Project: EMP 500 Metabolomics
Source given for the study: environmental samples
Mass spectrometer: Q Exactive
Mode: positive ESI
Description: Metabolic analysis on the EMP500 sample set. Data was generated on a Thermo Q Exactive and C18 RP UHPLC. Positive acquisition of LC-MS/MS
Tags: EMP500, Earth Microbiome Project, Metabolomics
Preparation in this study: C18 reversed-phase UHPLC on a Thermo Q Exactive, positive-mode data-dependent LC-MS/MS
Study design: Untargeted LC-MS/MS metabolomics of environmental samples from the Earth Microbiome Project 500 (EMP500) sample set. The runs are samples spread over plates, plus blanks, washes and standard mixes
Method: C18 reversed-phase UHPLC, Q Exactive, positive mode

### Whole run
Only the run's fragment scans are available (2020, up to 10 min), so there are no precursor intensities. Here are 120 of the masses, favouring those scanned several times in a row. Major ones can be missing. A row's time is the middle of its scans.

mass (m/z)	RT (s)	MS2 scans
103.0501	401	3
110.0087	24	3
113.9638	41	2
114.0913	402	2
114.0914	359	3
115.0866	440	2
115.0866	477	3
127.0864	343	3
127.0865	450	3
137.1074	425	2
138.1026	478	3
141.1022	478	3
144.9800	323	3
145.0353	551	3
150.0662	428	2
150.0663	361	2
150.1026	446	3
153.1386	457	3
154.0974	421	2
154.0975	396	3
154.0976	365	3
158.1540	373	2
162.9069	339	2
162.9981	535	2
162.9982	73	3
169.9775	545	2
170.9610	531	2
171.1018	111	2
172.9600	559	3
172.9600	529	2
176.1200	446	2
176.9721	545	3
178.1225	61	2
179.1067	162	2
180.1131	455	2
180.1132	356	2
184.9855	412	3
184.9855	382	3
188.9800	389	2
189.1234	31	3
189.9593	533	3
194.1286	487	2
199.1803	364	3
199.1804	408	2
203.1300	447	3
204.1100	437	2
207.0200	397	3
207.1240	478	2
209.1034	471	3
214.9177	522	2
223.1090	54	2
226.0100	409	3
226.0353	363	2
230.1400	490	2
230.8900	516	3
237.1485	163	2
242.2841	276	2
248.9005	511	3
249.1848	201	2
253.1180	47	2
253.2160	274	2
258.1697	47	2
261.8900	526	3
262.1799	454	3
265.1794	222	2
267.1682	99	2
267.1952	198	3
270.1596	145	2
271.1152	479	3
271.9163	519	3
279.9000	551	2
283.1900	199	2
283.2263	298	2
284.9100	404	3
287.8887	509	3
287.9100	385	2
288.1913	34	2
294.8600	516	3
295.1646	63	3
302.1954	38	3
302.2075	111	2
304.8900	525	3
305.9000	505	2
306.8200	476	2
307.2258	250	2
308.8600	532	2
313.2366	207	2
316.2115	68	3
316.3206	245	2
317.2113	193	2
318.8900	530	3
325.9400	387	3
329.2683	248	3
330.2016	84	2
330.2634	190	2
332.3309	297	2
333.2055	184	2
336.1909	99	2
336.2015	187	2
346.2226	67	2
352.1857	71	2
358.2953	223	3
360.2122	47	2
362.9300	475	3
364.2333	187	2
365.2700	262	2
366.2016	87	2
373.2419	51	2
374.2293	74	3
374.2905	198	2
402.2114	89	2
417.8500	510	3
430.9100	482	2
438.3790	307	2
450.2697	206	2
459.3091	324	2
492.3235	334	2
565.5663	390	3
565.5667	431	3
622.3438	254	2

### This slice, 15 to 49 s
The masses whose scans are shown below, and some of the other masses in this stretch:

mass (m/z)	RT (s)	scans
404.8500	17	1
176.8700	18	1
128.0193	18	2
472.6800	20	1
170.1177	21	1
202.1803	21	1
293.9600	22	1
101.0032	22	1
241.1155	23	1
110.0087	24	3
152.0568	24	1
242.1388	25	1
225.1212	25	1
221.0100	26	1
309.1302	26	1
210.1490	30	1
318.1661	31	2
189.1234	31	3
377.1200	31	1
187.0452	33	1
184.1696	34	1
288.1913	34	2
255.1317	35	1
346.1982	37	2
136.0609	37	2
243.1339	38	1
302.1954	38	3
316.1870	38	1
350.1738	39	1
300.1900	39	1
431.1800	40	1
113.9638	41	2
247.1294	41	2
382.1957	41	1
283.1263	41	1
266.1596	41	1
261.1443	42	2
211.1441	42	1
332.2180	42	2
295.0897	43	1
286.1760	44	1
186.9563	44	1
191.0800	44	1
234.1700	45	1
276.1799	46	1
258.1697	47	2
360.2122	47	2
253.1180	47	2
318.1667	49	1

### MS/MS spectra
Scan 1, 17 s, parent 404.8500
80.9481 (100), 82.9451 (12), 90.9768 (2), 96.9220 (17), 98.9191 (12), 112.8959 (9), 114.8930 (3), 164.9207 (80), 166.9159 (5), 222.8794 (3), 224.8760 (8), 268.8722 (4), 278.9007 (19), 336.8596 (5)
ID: Reads as inorganic or metal-containing ion. Confidence 0.80.

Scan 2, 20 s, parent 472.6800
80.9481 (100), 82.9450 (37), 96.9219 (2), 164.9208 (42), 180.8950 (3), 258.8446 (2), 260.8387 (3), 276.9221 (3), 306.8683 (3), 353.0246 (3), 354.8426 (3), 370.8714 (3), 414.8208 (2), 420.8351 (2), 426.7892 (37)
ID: Reads as inorganic or metal-containing ion. Confidence 0.80.

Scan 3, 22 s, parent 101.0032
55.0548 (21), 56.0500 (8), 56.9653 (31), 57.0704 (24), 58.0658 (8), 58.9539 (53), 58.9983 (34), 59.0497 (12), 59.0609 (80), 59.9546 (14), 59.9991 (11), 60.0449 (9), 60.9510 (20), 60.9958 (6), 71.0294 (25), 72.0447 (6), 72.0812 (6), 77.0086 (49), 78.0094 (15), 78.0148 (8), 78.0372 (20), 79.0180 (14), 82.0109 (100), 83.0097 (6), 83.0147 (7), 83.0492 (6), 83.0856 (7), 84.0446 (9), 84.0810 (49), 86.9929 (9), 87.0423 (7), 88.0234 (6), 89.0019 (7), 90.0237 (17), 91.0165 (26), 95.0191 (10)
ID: No confident formula. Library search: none.

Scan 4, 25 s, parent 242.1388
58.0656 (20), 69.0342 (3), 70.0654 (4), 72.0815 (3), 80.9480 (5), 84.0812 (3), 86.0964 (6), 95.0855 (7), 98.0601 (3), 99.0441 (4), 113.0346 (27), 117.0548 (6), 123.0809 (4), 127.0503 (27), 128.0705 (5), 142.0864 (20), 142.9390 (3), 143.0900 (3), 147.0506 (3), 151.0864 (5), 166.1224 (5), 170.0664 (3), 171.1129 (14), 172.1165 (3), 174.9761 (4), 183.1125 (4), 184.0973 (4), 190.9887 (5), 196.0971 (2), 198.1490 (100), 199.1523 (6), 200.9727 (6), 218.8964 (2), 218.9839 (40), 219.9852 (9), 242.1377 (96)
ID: C12H20NO4+; most likely C12H19NO4 as [M+H]+. No structure assigned. Confidence 0.74.
Peaks:
  m/z 242.1377 C12H20NO4+ precursor
  m/z 198.1490 C11H20NO2+
  m/z 184.0973 C9H14NO3+
  m/z 166.1224 C10H16NO+
  m/z 142.0864 C7H12NO2+
  m/z 128.0705 C6H10NO2+
  m/z 117.0548 C5H9O3+
  m/z 99.0441 C5H7O2+
  m/z 95.0855 C7H11+
  m/z 86.0964 C5H12N+
  m/z 58.0656 C3H8N+

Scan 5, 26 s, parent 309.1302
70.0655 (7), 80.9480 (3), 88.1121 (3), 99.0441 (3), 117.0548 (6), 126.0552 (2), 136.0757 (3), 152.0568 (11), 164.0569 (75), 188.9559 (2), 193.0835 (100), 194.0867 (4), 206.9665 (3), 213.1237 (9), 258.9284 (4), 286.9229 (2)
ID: Ion formula probably C12H17N6O4+. This ion alone may not settle the call. Confidence 0.59.
Peaks:
  m/z 213.1237 C10H17N2O3+
  m/z 193.0835 C7H9N6O+
  m/z 164.0569 C6H6N5O+
  m/z 152.0568 C5H6N5O+
  m/z 117.0548 C5H9O3+
  m/z 70.0655 C4H8N+

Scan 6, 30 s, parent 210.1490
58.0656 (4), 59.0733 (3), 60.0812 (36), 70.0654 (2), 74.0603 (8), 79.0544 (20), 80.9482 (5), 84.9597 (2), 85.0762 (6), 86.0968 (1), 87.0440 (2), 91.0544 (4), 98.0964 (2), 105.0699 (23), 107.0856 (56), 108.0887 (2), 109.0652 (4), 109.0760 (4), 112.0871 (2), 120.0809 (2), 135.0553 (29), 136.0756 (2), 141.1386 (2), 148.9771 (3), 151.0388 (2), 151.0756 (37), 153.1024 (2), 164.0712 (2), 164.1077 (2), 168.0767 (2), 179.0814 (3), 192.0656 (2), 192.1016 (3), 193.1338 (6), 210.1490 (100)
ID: Ion formula C12H20NO2+; adduct and structure open. Confidence 1.00.
Peaks:
  m/z 210.1490 C12H20NO2+ precursor
  m/z 151.0756 C9H11O2+
  m/z 109.0652 C7H9O+
  m/z 107.0856 C8H11+
  m/z 105.0699 C8H9+
  m/z 91.0544 C7H7+
  m/z 79.0544 C6H7+
  m/z 74.0603 C3H8NO+
  m/z 60.0812 C3H10N+
  m/z 58.0656 C3H8N+

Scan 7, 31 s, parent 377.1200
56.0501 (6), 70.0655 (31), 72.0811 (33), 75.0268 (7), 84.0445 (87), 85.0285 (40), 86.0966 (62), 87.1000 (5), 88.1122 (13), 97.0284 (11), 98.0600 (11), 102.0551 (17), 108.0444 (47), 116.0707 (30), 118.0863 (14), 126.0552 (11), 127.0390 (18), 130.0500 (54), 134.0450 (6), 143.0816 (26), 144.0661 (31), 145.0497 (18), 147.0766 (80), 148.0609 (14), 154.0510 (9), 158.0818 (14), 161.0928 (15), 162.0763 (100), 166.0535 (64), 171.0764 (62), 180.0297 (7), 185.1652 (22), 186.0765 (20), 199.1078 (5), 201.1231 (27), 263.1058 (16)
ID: Ion formula probably C14H21N2O10+. This scan alone may not settle the call. Confidence 0.63.
Peaks:
  m/z 201.1231 C9H17N2O3+
  m/z 199.1078 C9H15N2O3+
  m/z 186.0765 C8H12NO4+
  m/z 180.0297 C8H6NO4+
  m/z 171.0764 C7H11N2O3+
  m/z 166.0535 C11H6N2+•
  m/z 162.0763 C6H12NO4+
  m/z 161.0928 C6H13N2O3+
  m/z 158.0818 C7H12NO3+
  m/z 154.0510 C7H8NO3+
  m/z 148.0609 C5H10NO4+
  m/z 147.0766 C5H11N2O3+
  m/z 145.0497 C6H9O4+
  m/z 144.0661 C6H10NO3+
  m/z 143.0816 C6H11N2O2+
  m/z 134.0450 C4H8NO4+
  m/z 130.0500 C5H8NO3+
  m/z 127.0390 C6H7O3+
  m/z 126.0552 C6H8NO2+
  m/z 118.0863 C5H12NO2+
  m/z 116.0707 C5H10NO2+
  m/z 108.0444 C6H6NO+
  m/z 102.0551 C4H8NO2+
  m/z 98.0600 C5H8NO+
  m/z 97.0284 C5H5O2+
  m/z 88.1122 C5H14N+
  m/z 86.0966 C5H12N+
  m/z 85.0285 C4H5O2+
  m/z 84.0445 C4H6NO+
  m/z 72.0811 C4H10N+
  m/z 70.0655 C4H8N+
  m/z 56.0501 C3H6N+

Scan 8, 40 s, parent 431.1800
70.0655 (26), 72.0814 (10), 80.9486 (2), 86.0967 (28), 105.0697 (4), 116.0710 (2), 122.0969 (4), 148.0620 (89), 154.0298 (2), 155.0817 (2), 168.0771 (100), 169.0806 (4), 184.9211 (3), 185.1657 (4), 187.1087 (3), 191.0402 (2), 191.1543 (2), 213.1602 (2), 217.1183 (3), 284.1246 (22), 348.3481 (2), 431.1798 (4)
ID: Small ions: 86.0967 C5H12N+, 72.0814 C4H10N+, 70.0655 C4H8N+. Commonly read as 86.0967 (leucine or isoleucine immonium), 70.0655 (proline immonium), though other structures fit. No confident formula. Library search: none.

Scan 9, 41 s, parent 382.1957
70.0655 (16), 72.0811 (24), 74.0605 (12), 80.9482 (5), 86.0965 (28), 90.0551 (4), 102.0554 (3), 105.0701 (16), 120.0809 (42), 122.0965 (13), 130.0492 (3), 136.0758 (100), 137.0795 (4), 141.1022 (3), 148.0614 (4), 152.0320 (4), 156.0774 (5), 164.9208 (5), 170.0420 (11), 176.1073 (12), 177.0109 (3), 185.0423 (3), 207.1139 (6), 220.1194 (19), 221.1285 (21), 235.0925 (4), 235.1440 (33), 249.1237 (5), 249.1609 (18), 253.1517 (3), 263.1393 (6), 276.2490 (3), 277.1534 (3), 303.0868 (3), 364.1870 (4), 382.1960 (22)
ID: C16H29N3NaO6+; most likely C16H29N3O6 as [M+Na]+. No structure assigned. This ion alone may not settle the call. Confidence 0.92.
Peaks:
  m/z 382.1960 C16H29N3NaO6+ precursor
  m/z 263.1393 C14H19N2O3+
  m/z 249.1609 C14H21N2O2+
  m/z 249.1237 C13H17N2O3+
  m/z 235.1440 C13H19N2O2+
  m/z 235.0925 C8H15N2O6+
  m/z 221.1285 C12H17N2O2+
  m/z 220.1194 C9H18NO5+
  m/z 176.1073 C11H14NO+
  m/z 156.0774 C6H10N3O2+
  m/z 152.0320 C5H7NNaO3+
  m/z 136.0758 C8H10NO+
  m/z 122.0965 C8H12N+
  m/z 120.0809 C8H10N+
  m/z 105.0701 C8H9+
  m/z 86.0965 C5H12N+
  m/z 74.0605 C3H8NO+
  m/z 72.0811 C4H10N+
  m/z 70.0655 C4H8N+

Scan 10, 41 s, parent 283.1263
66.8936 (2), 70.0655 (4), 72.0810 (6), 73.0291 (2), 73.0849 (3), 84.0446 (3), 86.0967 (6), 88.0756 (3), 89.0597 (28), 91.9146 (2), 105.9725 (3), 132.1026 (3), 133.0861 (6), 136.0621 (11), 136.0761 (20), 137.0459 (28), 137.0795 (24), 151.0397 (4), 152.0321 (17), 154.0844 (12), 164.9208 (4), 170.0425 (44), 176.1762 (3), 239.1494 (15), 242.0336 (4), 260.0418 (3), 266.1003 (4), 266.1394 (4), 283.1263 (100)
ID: C11H20N2NaO5+; most likely C11H20N2O5 as [M+Na]+. No structure assigned. Confidence 0.99. Likely class: Carboxylic acids and derivatives.
Peaks:
  m/z 283.1263 C11H20N2NaO5+ precursor
  m/z 266.1003 C11H17NNaO5+
  m/z 170.0425 C5H9NNaO4+
  m/z 154.0844 C6H13NNaO2+
  m/z 152.0321 C5H7NNaO3+
  m/z 151.0397 C8H7O3+
  m/z 136.0761 C8H10NO+
  m/z 133.0861 C6H13O3+
  m/z 132.1026 C6H14NO2+
  m/z 89.0597 C4H9O2+
  m/z 88.0756 C4H10NO+
  m/z 86.0967 C5H12N+
  m/z 84.0446 C4H6NO+
  m/z 73.0291 C3H5O2+
  m/z 72.0810 C4H10N+
  m/z 70.0655 C4H8N+

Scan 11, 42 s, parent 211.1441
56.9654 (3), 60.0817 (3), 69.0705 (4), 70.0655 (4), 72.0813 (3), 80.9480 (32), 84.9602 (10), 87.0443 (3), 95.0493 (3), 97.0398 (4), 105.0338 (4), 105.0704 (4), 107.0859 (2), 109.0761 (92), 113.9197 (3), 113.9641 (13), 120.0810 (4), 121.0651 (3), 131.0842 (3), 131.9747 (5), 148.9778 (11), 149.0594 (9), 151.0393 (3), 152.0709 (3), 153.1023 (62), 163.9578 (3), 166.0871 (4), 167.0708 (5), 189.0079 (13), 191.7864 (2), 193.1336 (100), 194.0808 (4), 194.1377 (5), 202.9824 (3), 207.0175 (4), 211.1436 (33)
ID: C11H19N2O2+; most likely C11H18N2O2 as [M+H]+. No structure assigned. Confidence 0.73.
Peaks:
  m/z 211.1436 C11H19N2O2+ precursor
  m/z 193.1336 C11H17N2O+
  m/z 166.0871 C9H12NO2+
  m/z 153.1023 C8H13N2O+
  m/z 109.0761 C6H9N2+
  m/z 69.0705 C5H9+

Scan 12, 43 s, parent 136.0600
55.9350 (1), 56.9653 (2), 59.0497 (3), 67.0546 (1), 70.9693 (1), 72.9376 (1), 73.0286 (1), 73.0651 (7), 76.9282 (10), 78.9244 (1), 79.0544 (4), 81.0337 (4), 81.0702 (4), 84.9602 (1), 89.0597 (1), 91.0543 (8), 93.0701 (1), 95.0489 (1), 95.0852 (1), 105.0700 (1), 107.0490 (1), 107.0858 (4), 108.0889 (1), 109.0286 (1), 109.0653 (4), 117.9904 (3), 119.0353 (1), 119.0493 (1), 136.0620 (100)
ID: Ion formula probably C4H10NO4+. Possibly formed in the source.

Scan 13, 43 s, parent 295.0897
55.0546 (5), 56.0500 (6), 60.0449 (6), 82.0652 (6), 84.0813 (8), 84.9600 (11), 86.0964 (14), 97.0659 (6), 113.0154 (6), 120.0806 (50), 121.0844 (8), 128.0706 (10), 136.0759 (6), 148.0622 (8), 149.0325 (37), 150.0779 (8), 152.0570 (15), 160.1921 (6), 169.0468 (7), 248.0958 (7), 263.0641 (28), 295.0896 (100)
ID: Precursor loses CH4O to 263.0641, C6H10O4 to 149.0325. Small ions: 97.0659 C6H9O+, 86.0964 C5H12N+, 84.0813 C5H10N+, 82.0652 C5H8N+, 60.0449 C2H6NO+, 56.0500 C3H6N+, 55.0546 C4H7+. Commonly read as 86.0964 (leucine or isoleucine immonium), 84.0813 (lysine or pipecolate immonium), though other structures fit. No confident formula. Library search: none.

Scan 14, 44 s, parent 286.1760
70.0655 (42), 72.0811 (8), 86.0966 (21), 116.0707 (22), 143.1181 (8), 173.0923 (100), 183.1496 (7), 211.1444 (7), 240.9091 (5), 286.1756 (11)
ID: [M+H]+ of C13H23N3O4; a weak lead is Ile-Pro-Gly, CCC(C)C(N)C(=O)N1CCCC1C(=O)NCC(=O)O or something close to it. Confidence 0.51.
Peaks:
  m/z 286.1756 C13H24N3O4+ precursor
  m/z 211.1444 C11H19N2O2+
  m/z 183.1496 C10H19N2O+
  m/z 173.0923 C7H13N2O3+
  m/z 143.1181 C7H15N2O+
  m/z 116.0707 C5H10NO2+
  m/z 86.0966 C5H12N+
  m/z 72.0811 C4H10N+
  m/z 70.0655 C4H8N+

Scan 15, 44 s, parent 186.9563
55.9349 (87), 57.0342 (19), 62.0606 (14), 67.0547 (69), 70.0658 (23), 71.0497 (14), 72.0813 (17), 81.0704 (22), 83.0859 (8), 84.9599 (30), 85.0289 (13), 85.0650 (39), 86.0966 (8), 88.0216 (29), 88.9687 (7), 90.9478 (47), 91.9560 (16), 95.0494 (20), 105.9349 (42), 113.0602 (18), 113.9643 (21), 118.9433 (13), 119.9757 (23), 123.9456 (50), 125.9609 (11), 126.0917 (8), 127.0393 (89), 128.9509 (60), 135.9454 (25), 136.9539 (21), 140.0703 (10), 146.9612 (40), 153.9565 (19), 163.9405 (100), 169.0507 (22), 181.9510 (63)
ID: Reads as inorganic or metal-containing ion. This scan alone may not settle the call. Confidence 0.78.

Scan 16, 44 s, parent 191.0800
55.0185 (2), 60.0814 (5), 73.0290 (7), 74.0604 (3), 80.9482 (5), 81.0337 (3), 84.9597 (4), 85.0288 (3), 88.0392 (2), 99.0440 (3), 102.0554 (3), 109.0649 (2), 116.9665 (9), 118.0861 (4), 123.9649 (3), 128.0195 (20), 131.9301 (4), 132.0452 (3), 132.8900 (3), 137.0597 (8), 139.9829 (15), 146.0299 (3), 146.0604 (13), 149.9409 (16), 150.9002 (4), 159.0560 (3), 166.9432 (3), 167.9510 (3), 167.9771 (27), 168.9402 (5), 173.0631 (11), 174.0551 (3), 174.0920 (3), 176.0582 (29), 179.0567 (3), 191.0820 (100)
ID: C10H11N2O2+; most likely C10H10N2O2 as [M+H]+. No structure assigned.

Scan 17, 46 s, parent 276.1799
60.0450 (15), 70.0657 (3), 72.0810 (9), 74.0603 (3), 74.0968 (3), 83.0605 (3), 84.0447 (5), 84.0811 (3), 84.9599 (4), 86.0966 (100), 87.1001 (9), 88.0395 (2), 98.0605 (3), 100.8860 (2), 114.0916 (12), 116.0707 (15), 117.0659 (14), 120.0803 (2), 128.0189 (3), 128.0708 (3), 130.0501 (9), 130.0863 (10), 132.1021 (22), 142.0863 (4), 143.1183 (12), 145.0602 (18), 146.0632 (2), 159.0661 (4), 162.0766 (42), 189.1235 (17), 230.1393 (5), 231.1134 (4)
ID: Ion formula probably C13H26NO5+. This scan alone may not settle the call. Confidence 0.79.
Peaks:
  m/z 230.1393 C11H20NO4+
  m/z 162.0766 C6H12NO4+
  m/z 132.1021 C6H14NO2+
  m/z 130.0863 C6H12NO2+
  m/z 130.0501 C5H8NO3+
  m/z 116.0707 C5H10NO2+
  m/z 114.0916 C6H12NO+
  m/z 86.0966 C5H12N+
  m/z 84.0447 C4H6NO+
  m/z 72.0810 C4H10N+
  m/z 60.0450 C2H6NO+

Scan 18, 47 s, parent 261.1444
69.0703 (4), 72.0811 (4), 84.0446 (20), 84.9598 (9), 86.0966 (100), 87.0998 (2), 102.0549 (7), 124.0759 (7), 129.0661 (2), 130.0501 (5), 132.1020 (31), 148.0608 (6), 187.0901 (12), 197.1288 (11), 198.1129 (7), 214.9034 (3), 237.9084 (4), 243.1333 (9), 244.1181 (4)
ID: Appears at about the same time as scan 10, and together they fit one molecule, C11H20N2O5, as [M+Na]+ there and [M+H]+ here. [M+H]+ of C11H20N2O5. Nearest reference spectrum gamma-Glutamylleucine, CC(C)CC(NC(=O)CCC(N)C(=O)O)C(=O)O; the fit is partial, so an isomer is as likely.
Peaks:
  m/z 244.1181 C11H18NO5+
  m/z 243.1333 C11H19N2O4+
  m/z 198.1129 C10H16NO3+
  m/z 132.1020 C6H14NO2+
  m/z 130.0501 C5H8NO3+
  m/z 102.0549 C4H8NO2+
  m/z 86.0966 C5H12N+
  m/z 84.0446 C4H6NO+

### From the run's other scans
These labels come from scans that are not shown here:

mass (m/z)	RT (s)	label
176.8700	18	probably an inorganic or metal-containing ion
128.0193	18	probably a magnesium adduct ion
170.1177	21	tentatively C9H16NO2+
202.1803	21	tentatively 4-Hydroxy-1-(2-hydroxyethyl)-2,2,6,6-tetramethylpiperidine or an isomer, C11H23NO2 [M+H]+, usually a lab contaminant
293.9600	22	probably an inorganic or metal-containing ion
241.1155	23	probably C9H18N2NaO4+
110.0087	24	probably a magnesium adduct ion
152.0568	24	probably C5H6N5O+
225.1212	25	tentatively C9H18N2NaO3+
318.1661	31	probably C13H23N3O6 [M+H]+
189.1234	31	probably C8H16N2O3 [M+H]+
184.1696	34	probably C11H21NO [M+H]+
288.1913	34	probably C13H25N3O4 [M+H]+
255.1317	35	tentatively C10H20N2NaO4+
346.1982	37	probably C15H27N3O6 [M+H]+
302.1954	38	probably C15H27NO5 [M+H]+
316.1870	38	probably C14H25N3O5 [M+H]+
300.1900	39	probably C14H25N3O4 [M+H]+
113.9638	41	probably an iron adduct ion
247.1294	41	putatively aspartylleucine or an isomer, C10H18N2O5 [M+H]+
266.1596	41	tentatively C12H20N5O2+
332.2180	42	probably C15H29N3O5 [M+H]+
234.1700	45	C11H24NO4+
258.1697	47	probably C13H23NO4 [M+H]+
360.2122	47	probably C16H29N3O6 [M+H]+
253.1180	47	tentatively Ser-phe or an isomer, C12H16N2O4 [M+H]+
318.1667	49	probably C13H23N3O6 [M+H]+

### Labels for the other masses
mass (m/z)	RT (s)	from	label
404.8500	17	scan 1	probably an inorganic or metal-containing ion
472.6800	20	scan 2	probably an inorganic or metal-containing ion
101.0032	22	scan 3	unknown
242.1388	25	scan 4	probably C12H19NO4 [M+H]+
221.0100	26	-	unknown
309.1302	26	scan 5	tentatively C12H17N6O4+
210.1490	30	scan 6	C12H20NO2+
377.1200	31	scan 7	tentatively C14H21N2O10+
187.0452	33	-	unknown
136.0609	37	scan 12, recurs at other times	tentatively C4H10NO4+ (perhaps background, or a peak's tail)
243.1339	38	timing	probably [M+H-H2O]+ of the molecule that gives 261.1443 (tentatively gamma-Glutamylleucine or an isomer)
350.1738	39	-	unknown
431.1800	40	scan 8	unknown
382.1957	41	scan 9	probably C16H29N3O6 [M+Na]+
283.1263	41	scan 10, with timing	probably [M+Na]+ of the molecule that gives 261.1443 (tentatively gamma-Glutamylleucine or an isomer)
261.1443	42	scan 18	tentatively gamma-Glutamylleucine or an isomer, C11H20N2O5 [M+H]+
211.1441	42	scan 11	probably C11H18N2O2 [M+H]+
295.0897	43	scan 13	unknown
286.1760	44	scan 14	tentatively Ile-Pro-Gly or an isomer, C13H23N3O4 [M+H]+
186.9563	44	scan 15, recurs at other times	probably an inorganic or metal-containing ion (perhaps background, or a peak's tail)
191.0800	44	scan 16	probably C10H10N2O2 [M+H]+
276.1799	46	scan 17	tentatively C13H26NO5+

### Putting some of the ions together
- At 42 s, 3 masses probably come from one molecule, tentatively gamma-Glutamylleucine or an isomer (C11H20N2O5): 261.1443 [M+H]+, 283.1263 [M+Na]+ and 243.1339 [M+H-H2O]+.